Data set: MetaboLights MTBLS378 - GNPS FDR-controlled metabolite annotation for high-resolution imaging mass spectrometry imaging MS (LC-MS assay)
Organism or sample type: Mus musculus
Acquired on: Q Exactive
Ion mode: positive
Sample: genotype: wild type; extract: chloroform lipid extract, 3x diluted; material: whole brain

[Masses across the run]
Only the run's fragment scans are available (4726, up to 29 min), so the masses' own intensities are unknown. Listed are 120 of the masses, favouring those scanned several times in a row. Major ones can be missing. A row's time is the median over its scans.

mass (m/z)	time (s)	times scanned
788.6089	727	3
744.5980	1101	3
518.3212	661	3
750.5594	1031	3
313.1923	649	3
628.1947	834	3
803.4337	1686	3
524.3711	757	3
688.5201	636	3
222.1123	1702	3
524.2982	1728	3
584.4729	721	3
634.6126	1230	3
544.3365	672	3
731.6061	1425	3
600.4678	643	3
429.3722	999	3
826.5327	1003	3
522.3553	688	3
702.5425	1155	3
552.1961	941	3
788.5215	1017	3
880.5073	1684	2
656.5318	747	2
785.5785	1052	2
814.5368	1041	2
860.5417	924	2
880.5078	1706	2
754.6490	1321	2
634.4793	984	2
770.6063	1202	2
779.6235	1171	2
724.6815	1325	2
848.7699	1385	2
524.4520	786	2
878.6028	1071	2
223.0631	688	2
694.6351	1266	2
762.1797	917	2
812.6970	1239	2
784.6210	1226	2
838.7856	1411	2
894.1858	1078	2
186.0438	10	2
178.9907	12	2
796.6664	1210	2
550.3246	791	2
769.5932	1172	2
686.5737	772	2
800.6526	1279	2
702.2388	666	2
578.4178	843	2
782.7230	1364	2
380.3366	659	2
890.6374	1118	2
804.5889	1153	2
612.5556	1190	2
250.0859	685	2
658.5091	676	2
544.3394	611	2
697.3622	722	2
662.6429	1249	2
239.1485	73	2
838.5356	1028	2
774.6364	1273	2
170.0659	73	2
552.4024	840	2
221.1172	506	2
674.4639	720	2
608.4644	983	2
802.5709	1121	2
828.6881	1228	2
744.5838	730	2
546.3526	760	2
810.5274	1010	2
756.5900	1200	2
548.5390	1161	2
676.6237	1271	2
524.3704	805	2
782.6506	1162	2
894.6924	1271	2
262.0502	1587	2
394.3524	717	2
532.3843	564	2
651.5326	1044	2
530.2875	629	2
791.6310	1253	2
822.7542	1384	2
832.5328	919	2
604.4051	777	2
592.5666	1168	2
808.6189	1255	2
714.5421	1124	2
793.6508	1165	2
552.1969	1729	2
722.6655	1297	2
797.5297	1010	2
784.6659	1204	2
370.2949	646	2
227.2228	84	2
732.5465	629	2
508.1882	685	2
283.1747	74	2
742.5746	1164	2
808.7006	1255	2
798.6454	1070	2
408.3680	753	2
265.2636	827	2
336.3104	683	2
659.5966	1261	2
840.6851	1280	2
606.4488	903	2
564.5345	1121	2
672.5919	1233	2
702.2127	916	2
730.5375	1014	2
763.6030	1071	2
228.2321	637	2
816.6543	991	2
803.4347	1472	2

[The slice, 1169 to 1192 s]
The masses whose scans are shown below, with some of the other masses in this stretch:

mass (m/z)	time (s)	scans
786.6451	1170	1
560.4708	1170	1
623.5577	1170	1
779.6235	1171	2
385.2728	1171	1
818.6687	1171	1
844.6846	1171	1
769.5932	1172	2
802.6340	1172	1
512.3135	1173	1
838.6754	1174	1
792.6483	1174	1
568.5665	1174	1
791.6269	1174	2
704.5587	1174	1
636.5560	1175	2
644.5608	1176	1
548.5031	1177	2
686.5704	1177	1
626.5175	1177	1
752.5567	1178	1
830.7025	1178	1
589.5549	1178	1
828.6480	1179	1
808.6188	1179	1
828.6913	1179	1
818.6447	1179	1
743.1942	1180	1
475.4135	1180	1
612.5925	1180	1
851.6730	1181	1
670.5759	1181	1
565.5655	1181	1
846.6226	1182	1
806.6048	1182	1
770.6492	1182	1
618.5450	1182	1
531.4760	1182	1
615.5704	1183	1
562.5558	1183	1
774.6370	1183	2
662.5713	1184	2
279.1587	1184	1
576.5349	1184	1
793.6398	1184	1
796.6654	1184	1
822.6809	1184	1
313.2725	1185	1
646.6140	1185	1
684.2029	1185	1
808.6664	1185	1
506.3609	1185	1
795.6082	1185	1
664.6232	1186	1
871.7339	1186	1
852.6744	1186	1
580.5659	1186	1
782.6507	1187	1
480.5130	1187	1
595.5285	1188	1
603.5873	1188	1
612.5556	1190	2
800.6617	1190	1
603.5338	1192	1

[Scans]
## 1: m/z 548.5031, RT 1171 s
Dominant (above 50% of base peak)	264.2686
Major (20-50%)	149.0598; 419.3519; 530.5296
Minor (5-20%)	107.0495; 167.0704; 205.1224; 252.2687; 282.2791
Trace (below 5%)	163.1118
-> Fragments are those of a ceramide. Mass fits Cer 18:1;O2/17:2, C35H65NO3, as [M+H]+. Double-bond positions are not determined.
Peak formulas, by exact mass:
107.0495 C7H7O+
149.0598 C9H9O2+
163.1118 C11H15O+
167.0704 C9H11O3+
205.1224 C13H17O2+
252.2687 C17H34N+
264.2686 C18H34N+
282.2791 C18H36NO+
419.3519 C27H47O3+

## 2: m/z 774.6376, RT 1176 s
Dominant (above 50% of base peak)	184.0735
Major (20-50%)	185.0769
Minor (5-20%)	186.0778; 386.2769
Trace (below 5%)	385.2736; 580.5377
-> ether phosphatidylcholine; PC O-36:1; C44H88NO7P; [M+H]+.
Peak formulas, by exact mass:
385.2736 C25H37O3+

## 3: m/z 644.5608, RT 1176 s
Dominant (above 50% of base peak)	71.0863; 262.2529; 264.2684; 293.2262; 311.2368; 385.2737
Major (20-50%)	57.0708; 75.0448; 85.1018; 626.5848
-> Ion formula probably C41H74NO4+. Likely class: Glycerolipids.
Peak formulas, by exact mass:
57.0708 C4H9+
71.0863 C5H11+
75.0448 C3H7O2+
85.1018 C6H13+
262.2529 C18H32N+
264.2684 C18H34N+
293.2262 C22H29+
311.2368 C22H31O+

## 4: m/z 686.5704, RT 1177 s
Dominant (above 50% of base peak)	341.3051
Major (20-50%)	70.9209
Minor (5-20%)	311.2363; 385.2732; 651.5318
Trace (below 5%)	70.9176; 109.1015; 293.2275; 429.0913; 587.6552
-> [M+NH4]+ of DG 18:0_22:6, C43H72O5 (rule-based lipid annotation).
Peak formulas, by exact mass:
311.2363 C22H31O+
341.3051 C21H41O3+
385.2732 C25H37O3+
651.5318 C43H71O4+ (loss of H2O + NH3)

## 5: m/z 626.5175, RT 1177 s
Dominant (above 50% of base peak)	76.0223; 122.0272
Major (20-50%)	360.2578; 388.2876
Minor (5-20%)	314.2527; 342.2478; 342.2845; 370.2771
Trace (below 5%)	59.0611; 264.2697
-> Likely formula C37H71NO4S ([M+H]+, ion C37H72NO4S+). Likely class: Carboxylic acids and derivatives.
Peak formulas, by exact mass:
76.0223 C2H6NS+
122.0272 C3H8NO2S+
264.2697 C18H34N+
360.2578 C19H38NO3S+
370.2771 C21H40NO2S+
388.2876 C21H42NO3S+
Candidates for C37H71NO4S [M+H]+, with the chance of each:
0.11 CCCCCCCCCCCCCCCCCC(=O)N(C(=O)CCCCCCCCCCCCCCC)C(CS)C(=O)O (in silico)
0.89 other

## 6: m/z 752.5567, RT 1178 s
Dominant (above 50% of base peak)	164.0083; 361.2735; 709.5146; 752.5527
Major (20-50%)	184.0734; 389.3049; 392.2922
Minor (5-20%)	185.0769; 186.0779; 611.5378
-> Composition C41H80NNaO7P+; not identified further. This ion alone may not settle the call.
Peak formulas, by exact mass:
164.0083 C2H8NNaO4P+
361.2735 C23H37O3+
389.3049 C25H41O3+
611.5378 C39H72NaO3+
709.5146 C39H75NaO7P+ (loss of C2H5N)
752.5527 precursor

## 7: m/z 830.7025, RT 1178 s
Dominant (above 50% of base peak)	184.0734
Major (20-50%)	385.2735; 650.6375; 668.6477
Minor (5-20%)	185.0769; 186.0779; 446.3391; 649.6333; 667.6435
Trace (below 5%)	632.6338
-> Lipid: PC O-40:1 (C48H96NO7P, [M+H]+).
Peak formulas, by exact mass:
385.2735 C25H37O3+
446.3391 C24H49NO4P+
632.6338 C42H82NO2+

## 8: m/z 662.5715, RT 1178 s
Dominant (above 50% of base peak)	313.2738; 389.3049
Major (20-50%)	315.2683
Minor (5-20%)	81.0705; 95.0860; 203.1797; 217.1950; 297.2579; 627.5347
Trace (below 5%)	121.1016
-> diacylglycerol; DG 16:0_22:4; C41H72O5; [M+NH4]+.
Peak formulas, by exact mass:
81.0705 C6H9+
95.0860 C7H11+
121.1016 C9H13+
203.1797 C15H23+
217.1950 C16H25+
297.2579 C22H33+
313.2738 C19H37O3+
315.2683 C22H35O+
389.3049 C25H41O3+
627.5347 C41H71O4+ (loss of H2O + NH3)

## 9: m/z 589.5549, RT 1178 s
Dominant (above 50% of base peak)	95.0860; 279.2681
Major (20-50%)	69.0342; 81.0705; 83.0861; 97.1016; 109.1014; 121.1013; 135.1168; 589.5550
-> Ion formula probably C39H73O3+. This scan alone may not settle the call.
Peak formulas, by exact mass:
69.0342 C4H5O+
81.0705 C6H9+
83.0861 C6H11+
95.0860 C7H11+
97.1016 C7H13+
109.1014 C8H13+
121.1013 C9H13+
135.1168 C10H15+
279.2681 C19H35O+
589.5550 precursor

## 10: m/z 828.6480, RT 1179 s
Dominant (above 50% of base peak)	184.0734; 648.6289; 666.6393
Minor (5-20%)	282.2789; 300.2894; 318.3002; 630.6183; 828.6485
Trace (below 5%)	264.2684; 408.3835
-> Composition C47H91NO8P+; not identified further. Likely class: Glycerophospholipids. This scan alone may not settle the call.
Peak formulas, by exact mass:
282.2789 C18H36NO+
300.2894 C18H38NO2+
318.3002 C18H40NO3+
630.6183 C42H80NO2+
648.6289 C42H82NO3+
666.6393 C42H84NO4+
828.6485 precursor

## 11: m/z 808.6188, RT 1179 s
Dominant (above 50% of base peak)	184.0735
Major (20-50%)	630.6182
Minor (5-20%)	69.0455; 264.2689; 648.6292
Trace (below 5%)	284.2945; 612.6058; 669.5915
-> Formula only (level 4): ion C47H87NO7P+; adduct uncertain.
Peak formulas, by exact mass:
264.2689 C18H34N+
630.6182 C42H80NO2+
648.6292 C42H82NO3+

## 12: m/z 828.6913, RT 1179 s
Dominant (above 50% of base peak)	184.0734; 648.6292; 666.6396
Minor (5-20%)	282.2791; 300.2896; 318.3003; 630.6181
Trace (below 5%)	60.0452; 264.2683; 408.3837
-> Losses from the precursor: C6H10O5 to 666.6396, C6H12O6 to 648.6292.

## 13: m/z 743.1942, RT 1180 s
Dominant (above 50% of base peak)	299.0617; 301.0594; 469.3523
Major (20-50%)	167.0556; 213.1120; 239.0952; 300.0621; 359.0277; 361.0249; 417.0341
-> Likely siloxane background ion.

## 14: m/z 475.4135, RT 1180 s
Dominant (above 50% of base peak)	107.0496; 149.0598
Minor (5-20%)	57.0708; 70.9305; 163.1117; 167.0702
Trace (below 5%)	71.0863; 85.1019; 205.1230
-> [M+H]+ of C31H54O3; probably octadecyl 3-(3-tert-butyl-4-hydroxyphenyl)propanoate, CCCCCCCCCCCCCCCCCCOC(=O)CCc1ccc(O)c(C(C)(C)C)c1 or a near isomer. Likely class: Fatty Acyls.
Peak formulas, by exact mass:
57.0708 C4H9+
71.0863 C5H11+
107.0496 C7H7O+
149.0598 C9H9O2+
163.1117 C11H15O+
167.0702 C9H11O3+
205.1230 C13H17O2+

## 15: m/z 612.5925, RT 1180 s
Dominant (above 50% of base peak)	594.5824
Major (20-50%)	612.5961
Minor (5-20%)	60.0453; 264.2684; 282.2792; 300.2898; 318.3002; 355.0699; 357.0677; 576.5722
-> [M+H]+ of Cer 38:0;O3, C38H77NO4.
Peak formulas, by exact mass:
60.0453 C2H6NO+
264.2684 C18H34N+
282.2792 C18H36NO+
300.2898 C18H38NO2+
318.3002 C18H40NO3+
576.5722 C38H74NO2+ (loss of 2 H2O)
594.5824 C38H76NO3+ (loss of H2O)
612.5961 precursor

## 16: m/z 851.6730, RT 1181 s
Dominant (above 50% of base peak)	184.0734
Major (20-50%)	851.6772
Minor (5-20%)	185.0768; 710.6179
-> A weak lead: PC O-42:5, C50H92NO7P, [M+H]+. The selected precursor is its M+1 isotope peak.

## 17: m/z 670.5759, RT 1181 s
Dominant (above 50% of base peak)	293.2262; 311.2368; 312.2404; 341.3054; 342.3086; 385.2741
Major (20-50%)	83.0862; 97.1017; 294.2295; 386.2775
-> Ion formula probably C43H76NO4+.
Peak formulas, by exact mass:
83.0862 C6H11+
97.1017 C7H13+
293.2262 C22H29+
311.2368 C22H31O+
341.3054 C21H41O3+
385.2741 C25H37O3+

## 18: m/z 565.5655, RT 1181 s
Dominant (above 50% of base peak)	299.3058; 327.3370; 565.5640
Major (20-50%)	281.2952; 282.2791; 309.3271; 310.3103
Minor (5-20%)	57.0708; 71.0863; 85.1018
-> Likely formula C36H72N2O2 ([M+H]+, ion C36H73N2O2+).
Peak formulas, by exact mass:
57.0708 C4H9+
71.0863 C5H11+
85.1018 C6H13+
281.2952 C18H37N2+
282.2791 C18H36NO+
299.3058 C18H39N2O+
309.3271 C20H41N2+
310.3103 C20H40NO+
327.3370 C20H43N2O+
565.5640 precursor
Candidates for C36H72N2O2 [M+H]+, with the chance of each:
0.39 N-[2-(hexadecanoylamino)ethyl]octadecanamide, CCCCCCCCCCCCCCCCCC(=O)NCCNC(=O)CCCCCCCCCCCCCCC
0.07 N-ethyl-N'-hexadecanoyloctadecanehydrazide, CCCCCCCCCCCCCCCCCC(=O)N(CC)NC(=O)CCCCCCCCCCCCCCC
0.06 N-[4-(hexadecanoylamino)butyl]hexadecanamide, CCCCCCCCCCCCCCCC(=O)NCCCCNC(=O)CCCCCCCCCCCCCCC
0.48 other

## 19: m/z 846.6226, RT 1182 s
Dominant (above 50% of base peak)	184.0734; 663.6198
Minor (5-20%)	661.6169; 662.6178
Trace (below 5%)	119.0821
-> [M+H]+ of PS 40:1, C46H88NO10P.

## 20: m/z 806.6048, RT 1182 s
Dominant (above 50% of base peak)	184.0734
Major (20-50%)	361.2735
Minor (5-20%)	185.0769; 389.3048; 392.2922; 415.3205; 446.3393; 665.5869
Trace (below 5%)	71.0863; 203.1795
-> Ion formula probably C47H85NO7P+.
Peak formulas, by exact mass:
361.2735 C23H37O3+
389.3048 C25H41O3+
392.2922 C20H43NO4P+
415.3205 C27H43O3+
446.3393 C24H49NO4P+
665.5869 C45H77O3+

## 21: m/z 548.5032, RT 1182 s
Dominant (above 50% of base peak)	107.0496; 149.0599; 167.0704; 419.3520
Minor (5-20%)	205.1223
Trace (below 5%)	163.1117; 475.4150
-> [M+NH4]+ of C35H62O3; probably Irganox 1076, CCCCCCCCCCCCCCCCCCOC(=O)CCc1cc(C(C)(C)C)c(O)c(C(C)(C)C)c1 or a near isomer. Likely class: Fatty Acyls.
Peak formulas, by exact mass:
107.0496 C7H7O+
149.0599 C9H9O2+
167.0704 C9H11O3+
205.1223 C13H17O2+
419.3520 C27H47O3+
475.4150 C31H55O3+ (loss of C4H11N)

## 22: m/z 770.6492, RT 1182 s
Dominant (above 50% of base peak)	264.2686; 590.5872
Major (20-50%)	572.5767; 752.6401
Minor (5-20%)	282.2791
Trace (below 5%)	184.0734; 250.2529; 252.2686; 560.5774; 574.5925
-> HexCer 18:1;O2/21:0, C45H87NO8, [M+H]+; hexosylceramide by its class-specific fragments.
Peak formulas, by exact mass:
250.2529 C17H32N+
264.2686 C18H34N+
282.2791 C18H36NO+
560.5774 C38H74NO+
572.5767 C39H74NO+
574.5925 C39H76NO+
590.5872 C39H76NO2+
752.6401 C45H86NO7+ (loss of H2O)

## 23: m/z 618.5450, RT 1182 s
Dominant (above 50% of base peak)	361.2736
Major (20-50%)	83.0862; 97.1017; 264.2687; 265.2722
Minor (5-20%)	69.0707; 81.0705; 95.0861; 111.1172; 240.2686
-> Ion formula probably C39H72NO4+.
Peak formulas, by exact mass:
69.0707 C5H9+
81.0705 C6H9+
83.0862 C6H11+
95.0861 C7H11+
97.1017 C7H13+
111.1172 C8H15+
240.2686 C16H34N+
264.2687 C18H34N+
361.2736 C23H37O3+

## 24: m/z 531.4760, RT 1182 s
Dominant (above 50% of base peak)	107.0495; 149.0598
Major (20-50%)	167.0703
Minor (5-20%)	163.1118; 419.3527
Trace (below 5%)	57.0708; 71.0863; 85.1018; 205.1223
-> [M+H]+ of C35H62O3; probably Irganox 1076, CCCCCCCCCCCCCCCCCCOC(=O)CCc1cc(C(C)(C)C)c(O)c(C(C)(C)C)c1 or a near isomer.
Peak formulas, by exact mass:
107.0495 C7H7O+
149.0598 C9H9O2+
163.1118 C11H15O+
167.0703 C9H11O3+
205.1223 C13H17O2+
419.3527 C27H47O3+

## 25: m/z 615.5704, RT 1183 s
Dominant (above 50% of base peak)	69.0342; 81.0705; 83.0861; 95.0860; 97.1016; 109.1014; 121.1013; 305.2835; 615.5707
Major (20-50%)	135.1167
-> Ion formula probably C41H75O3+.
Peak formulas, by exact mass:
69.0342 C4H5O+
81.0705 C6H9+
83.0861 C6H11+
95.0860 C7H11+
97.1016 C7H13+
109.1014 C8H13+
121.1013 C9H13+
135.1167 C10H15+
305.2835 C21H37O+
615.5707 precursor
Candidates for C41H74O3 [M+H]+, with the chance of each:
0.41 CCCCCC=CCC=CCCCCCCCCC1(CCCCCCCCC=CCC=CCCCCC)OCC(CCO)O1
0.59 other

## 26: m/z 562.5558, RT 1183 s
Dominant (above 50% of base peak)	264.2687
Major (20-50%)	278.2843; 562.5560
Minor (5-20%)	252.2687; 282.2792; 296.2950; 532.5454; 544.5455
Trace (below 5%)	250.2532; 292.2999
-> Composition C37H72NO2+; not identified further. Likely class: Sphingolipids.
Peak formulas, by exact mass:
252.2687 C17H34N+
264.2687 C18H34N+
278.2843 C19H36N+
282.2792 C18H36NO+
296.2950 C19H38NO+
532.5454 C36H70NO+ (loss of CH2O)
544.5455 C37H70NO+ (loss of H2O)
562.5560 precursor

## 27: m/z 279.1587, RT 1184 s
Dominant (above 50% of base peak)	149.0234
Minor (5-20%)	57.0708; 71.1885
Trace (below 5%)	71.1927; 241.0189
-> [M+H]+ of C16H22O4; a weak lead is Dibutyl phthalate, CCCCOC(=O)c1ccccc1C(=O)OCCCC or something close to it.
Peak formulas, by exact mass:
57.0708 C4H9+
149.0234 C8H5O3+
Candidates for C16H22O4 [M+H]+, with the chance of each:
0.41 Dibutyl phthalate, CCCCOC(=O)c1ccccc1C(=O)OCCCC
0.11 Diisobutyl phthalate, CC(C)COC(=O)c1ccccc1C(=O)OCC(C)C
0.07 MEHP, CCCCC(CC)COC(=O)c1ccccc1C(=O)O
0.06 Octyl hydrogen phthalate, CCCCCCCCOC(=O)c1ccccc1C(=O)O
0.35 other

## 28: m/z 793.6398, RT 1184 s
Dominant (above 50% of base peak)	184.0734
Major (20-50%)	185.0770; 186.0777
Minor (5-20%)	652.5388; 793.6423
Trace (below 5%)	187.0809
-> Likely formula C43H86NO8P ([M+NH4]+, ion C43H90N2O8P+).

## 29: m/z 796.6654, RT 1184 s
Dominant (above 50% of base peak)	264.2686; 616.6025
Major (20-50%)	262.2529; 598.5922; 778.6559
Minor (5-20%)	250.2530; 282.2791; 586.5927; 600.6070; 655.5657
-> hexosylceramide; HexCer 18:1;O2/23:1; C47H89NO8; [M+H]+. Double-bond positions are not determined.
Peak formulas, by exact mass:
250.2530 C17H32N+
262.2529 C18H32N+
264.2686 C18H34N+
282.2791 C18H36NO+
586.5927 C40H76NO+
598.5922 C41H76NO+
600.6070 C41H78NO+
616.6025 C41H78NO2+
778.6559 C47H88NO7+ (loss of H2O)

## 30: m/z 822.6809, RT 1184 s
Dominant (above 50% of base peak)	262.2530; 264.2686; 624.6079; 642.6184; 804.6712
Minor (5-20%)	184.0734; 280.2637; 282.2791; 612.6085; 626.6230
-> hexosylceramide; HexCer 43:3;O2; C49H91NO8; [M+H]+. Only the total of carbons and double bonds is known.
Peak formulas, by exact mass:
262.2530 C18H32N+
264.2686 C18H34N+
280.2637 C18H34NO+
282.2791 C18H36NO+
612.6085 C42H78NO+
624.6079 C43H78NO+
626.6230 C43H80NO+
642.6184 C43H80NO2+
804.6712 C49H90NO7+ (loss of H2O)

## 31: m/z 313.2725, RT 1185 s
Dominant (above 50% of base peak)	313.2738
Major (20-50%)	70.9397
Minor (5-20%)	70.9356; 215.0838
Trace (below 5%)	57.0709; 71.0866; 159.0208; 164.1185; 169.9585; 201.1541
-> Composition C19H37O3+; not identified further. May be an in-source fragment.

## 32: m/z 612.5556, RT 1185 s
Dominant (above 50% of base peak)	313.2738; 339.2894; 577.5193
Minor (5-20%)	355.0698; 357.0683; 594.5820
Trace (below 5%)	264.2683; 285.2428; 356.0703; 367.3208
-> DG 16:0_18:1, C37H70O5, [M+NH4]+; diacylglycerol by its class-specific fragments. Chain lengths come from the fragments; sn-positions and double-bond positions are open.
Peak formulas, by exact mass:
313.2738 C19H37O3+
339.2894 C21H39O3+
577.5193 C37H69O4+ (loss of H2O + NH3)

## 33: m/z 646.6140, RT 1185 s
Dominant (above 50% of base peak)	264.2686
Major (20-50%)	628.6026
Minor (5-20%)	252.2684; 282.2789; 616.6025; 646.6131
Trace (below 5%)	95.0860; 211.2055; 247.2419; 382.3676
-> The fragments point to ceramide: Cer 18:1;O2/24:2, C42H79NO3, [M+H]+.
Peak formulas, by exact mass:
247.2419 C18H31+
252.2684 C17H34N+
264.2686 C18H34N+
282.2789 C18H36NO+
616.6025 C41H78NO2+ (loss of CH2O)
628.6026 C42H78NO2+ (loss of H2O)
646.6131 precursor

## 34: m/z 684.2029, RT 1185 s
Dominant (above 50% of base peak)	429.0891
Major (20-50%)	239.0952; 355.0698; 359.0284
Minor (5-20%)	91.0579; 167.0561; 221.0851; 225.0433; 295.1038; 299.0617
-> Likely siloxane background ion.

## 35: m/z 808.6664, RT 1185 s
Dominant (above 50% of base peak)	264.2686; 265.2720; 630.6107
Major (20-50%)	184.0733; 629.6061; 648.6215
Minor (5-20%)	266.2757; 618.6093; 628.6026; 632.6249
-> Level 3: HexCer 18:1;O2/24:2 | C48H89NO8 | [M+H]+. Double-bond positions are not determined.
Peak formulas, by exact mass:
264.2686 C18H34N+
618.6093 C45H78+•
628.6026 C42H78NO2+
629.6061 C39H81O5+
630.6107 C46H78+•
632.6249 C46H80+•
648.6215 C46H80O+•

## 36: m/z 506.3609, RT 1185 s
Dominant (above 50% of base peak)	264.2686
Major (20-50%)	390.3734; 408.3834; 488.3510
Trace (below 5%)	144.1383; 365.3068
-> Likely the lipid CerP 26:1;O2 (C26H52NO6P, [M+H]+).
Peak formulas, by exact mass:
264.2686 C18H34N+
408.3834 C26H50NO2+ (loss of H3PO4)
488.3510 C26H51NO5P+ (loss of H2O)

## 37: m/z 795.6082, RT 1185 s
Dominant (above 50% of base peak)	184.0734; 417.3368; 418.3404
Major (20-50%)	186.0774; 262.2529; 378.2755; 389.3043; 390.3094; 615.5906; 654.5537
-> Ion formula probably C46H85NO7P+. The selected precursor is its M+1 isotope peak.

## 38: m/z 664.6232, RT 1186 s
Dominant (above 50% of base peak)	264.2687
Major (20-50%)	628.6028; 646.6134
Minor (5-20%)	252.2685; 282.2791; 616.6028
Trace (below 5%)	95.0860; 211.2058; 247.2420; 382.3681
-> Likely formula C42H81NO4 ([M+H]+, ion C42H82NO4+).
Peak formulas, by exact mass:
247.2420 C18H31+
252.2685 C17H34N+
264.2687 C18H34N+
282.2791 C18H36NO+
382.3681 C24H48NO2+
616.6028 C41H78NO2+ (loss of CH4O2)
628.6028 C42H78NO2+ (loss of 2 H2O)
646.6134 C42H80NO3+ (loss of H2O)

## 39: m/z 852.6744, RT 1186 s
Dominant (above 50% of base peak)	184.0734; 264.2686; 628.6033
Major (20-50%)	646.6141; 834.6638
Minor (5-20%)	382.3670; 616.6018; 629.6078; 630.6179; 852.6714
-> A weak lead: PC O-42:5, C50H92NO7P, [M+H]+. The selected precursor is its M+2 isotope peak.

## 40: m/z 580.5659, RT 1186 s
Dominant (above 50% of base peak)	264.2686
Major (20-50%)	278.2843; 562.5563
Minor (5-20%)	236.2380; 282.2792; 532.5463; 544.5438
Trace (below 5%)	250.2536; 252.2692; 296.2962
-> Lipid: Cer 37:1;O2 (C37H73NO3, [M+H]+). Sum composition; the individual chains are not resolved.
Peak formulas, by exact mass:
236.2380 C16H30N+
250.2536 C17H32N+
252.2692 C17H34N+
264.2686 C18H34N+
278.2843 C19H36N+
282.2792 C18H36NO+
532.5463 C36H70NO+ (loss of CH4O2)
544.5438 C37H70NO+ (loss of 2 H2O)
562.5563 C37H72NO2+ (loss of H2O)

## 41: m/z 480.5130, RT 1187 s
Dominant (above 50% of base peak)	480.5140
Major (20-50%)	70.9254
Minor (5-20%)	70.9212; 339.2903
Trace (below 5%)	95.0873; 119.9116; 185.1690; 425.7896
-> Likely inorganic or metal-containing ion.

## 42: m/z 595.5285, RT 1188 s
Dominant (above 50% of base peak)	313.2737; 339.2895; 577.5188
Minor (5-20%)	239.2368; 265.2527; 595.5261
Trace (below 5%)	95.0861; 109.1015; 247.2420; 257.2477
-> Elutes with scan 32, and together they fit one molecule, C37H70O5, as [M+NH4]+ there and [M+H]+ here. The ion is then C37H71O5+.
Peak formulas, by exact mass:
95.0861 C7H11+
239.2368 C16H31O+
247.2420 C18H31+
257.2477 C16H33O2+
265.2527 C18H33O+
313.2737 C19H37O3+
339.2895 C21H39O3+
577.5188 C37H69O4+ (loss of H2O)
595.5261 precursor

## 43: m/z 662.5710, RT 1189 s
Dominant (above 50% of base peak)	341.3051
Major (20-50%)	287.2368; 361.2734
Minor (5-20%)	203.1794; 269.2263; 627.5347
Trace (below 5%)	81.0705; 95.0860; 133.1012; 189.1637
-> [M+NH4]+ of DG 18:0_20:4, C41H72O5 (rule-based lipid annotation). Chain lengths come from the fragments; sn-positions and double-bond positions are open.
Peak formulas, by exact mass:
189.1637 C14H21+
203.1794 C15H23+
269.2263 C20H29+
287.2368 C20H31O+
341.3051 C21H41O3+
361.2734 C23H37O3+
627.5347 C41H71O4+ (loss of H2O + NH3)

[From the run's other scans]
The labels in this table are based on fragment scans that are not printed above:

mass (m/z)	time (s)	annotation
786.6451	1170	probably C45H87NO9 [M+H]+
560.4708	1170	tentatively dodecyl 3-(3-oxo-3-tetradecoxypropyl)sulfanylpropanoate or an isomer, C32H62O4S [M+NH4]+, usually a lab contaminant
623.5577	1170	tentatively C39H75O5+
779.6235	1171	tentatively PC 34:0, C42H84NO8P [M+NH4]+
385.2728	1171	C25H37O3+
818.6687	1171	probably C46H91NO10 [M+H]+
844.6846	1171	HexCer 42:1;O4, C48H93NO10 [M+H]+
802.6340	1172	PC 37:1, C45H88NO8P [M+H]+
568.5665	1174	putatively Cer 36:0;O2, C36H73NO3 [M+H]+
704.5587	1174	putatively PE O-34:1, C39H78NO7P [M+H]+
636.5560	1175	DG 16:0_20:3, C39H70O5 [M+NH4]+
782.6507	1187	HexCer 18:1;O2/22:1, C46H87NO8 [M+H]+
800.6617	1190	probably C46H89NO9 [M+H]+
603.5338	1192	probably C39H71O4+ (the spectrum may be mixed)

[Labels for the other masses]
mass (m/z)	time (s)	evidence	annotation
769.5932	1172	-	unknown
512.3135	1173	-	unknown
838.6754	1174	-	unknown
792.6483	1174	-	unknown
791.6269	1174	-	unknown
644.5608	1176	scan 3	tentatively C41H74NO4+
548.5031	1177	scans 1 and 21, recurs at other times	Cer 18:1;O2/17:2, C35H65NO3 [M+H]+ (perhaps background, or a peak's tail)
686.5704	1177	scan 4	DG 18:0_22:6, C43H72O5 [M+NH4]+
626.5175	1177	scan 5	probably C37H71NO4S [M+H]+
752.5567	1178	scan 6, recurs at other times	probably C41H80NNaO7P+ (perhaps background, or a peak's tail)
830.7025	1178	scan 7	PC O-40:1, C48H96NO7P [M+H]+
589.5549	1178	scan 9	tentatively C39H73O3+
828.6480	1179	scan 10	probably C47H91NO8P+
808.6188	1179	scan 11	C47H87NO7P+
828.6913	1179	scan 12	unknown
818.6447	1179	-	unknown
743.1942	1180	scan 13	probably a siloxane background ion
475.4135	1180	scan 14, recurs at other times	likely octadecyl 3-(3-tert-butyl-4-hydroxyphenyl)propanoate or an isomer, C31H54O3 [M+H]+, usually a lab contaminant (perhaps background, or a peak's tail)
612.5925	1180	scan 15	Cer 38:0;O3, C38H77NO4 [M+H]+
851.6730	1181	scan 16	perhaps an isotope peak of C50H93NO7P+
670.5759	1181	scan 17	tentatively C43H76NO4+
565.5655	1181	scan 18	probably C36H72N2O2 [M+H]+
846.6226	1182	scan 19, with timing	PS 40:1, C46H88NO10P [M+H]+, though it may just be [M+K]+ of the molecule that gives 808.6664 (HexCer 18:1;O2/24:2)
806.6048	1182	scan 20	tentatively C47H85NO7P+
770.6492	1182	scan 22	HexCer 18:1;O2/21:0, C45H87NO8 [M+H]+
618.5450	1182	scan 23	tentatively C39H72NO4+
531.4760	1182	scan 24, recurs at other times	likely Irganox 1076 or an isomer, C35H62O3 [M+H]+, usually a lab contaminant (perhaps background, or a peak's tail)
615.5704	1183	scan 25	tentatively C41H75O3+
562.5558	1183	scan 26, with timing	probably [M+H-H2O]+ of the molecule that gives 580.5659 (Cer 37:1;O2)
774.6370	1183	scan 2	PC O-36:1, C44H88NO7P [M+H]+
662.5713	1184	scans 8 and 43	DG 16:0_22:4, C41H72O5 [M+NH4]+
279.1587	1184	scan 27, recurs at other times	tentatively Dibutyl phthalate or an isomer, C16H22O4 [M+H]+, usually a lab contaminant (perhaps background, or a peak's tail)
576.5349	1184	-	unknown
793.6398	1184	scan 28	probably C43H86NO8P [M+NH4]+
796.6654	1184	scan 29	HexCer 18:1;O2/23:1, C47H89NO8 [M+H]+
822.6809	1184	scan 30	HexCer 43:3;O2, C49H91NO8 [M+H]+
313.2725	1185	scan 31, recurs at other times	probably C19H37O3+ (perhaps background, or a peak's tail)
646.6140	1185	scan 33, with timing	Cer 18:1;O2/24:2, C42H79NO3 [M+H]+, though it may just be [M+H-H2O]+ of the molecule that gives 664.6232 (C42H81NO4)
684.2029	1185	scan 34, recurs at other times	probably a siloxane background ion (perhaps background, or a peak's tail)
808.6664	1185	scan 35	HexCer 18:1;O2/24:2, C48H89NO8 [M+H]+
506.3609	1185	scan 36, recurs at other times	likely CerP 26:1;O2, C26H52NO6P [M+H]+, often an added standard (perhaps background, or a peak's tail)
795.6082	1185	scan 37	perhaps an isotope peak of C46H85NO7P+
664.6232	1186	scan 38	probably C42H81NO4 [M+H]+
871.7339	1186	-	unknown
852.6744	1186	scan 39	perhaps an isotope peak of C50H93NO7P+
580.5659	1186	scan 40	Cer 37:1;O2, C37H73NO3 [M+H]+
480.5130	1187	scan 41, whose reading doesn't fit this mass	unknown
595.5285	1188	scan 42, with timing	probably [M+H]+ of the molecule that gives 612.5556 (DG 16:0_18:1)
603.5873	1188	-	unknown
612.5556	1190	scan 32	DG 16:0_18:1, C37H70O5 [M+NH4]+

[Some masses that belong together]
- At 1186 s, 2 masses probably come from one molecule, Cer 37:1;O2 (C37H73NO3): 580.5659 [M+H]+ and 562.5558 [M+H-H2O]+.
- At 1190 s, 2 masses probably come from one molecule, DG 16:0_18:1 (C37H70O5): 612.5556 [M+NH4]+ and 595.5285 [M+H]+.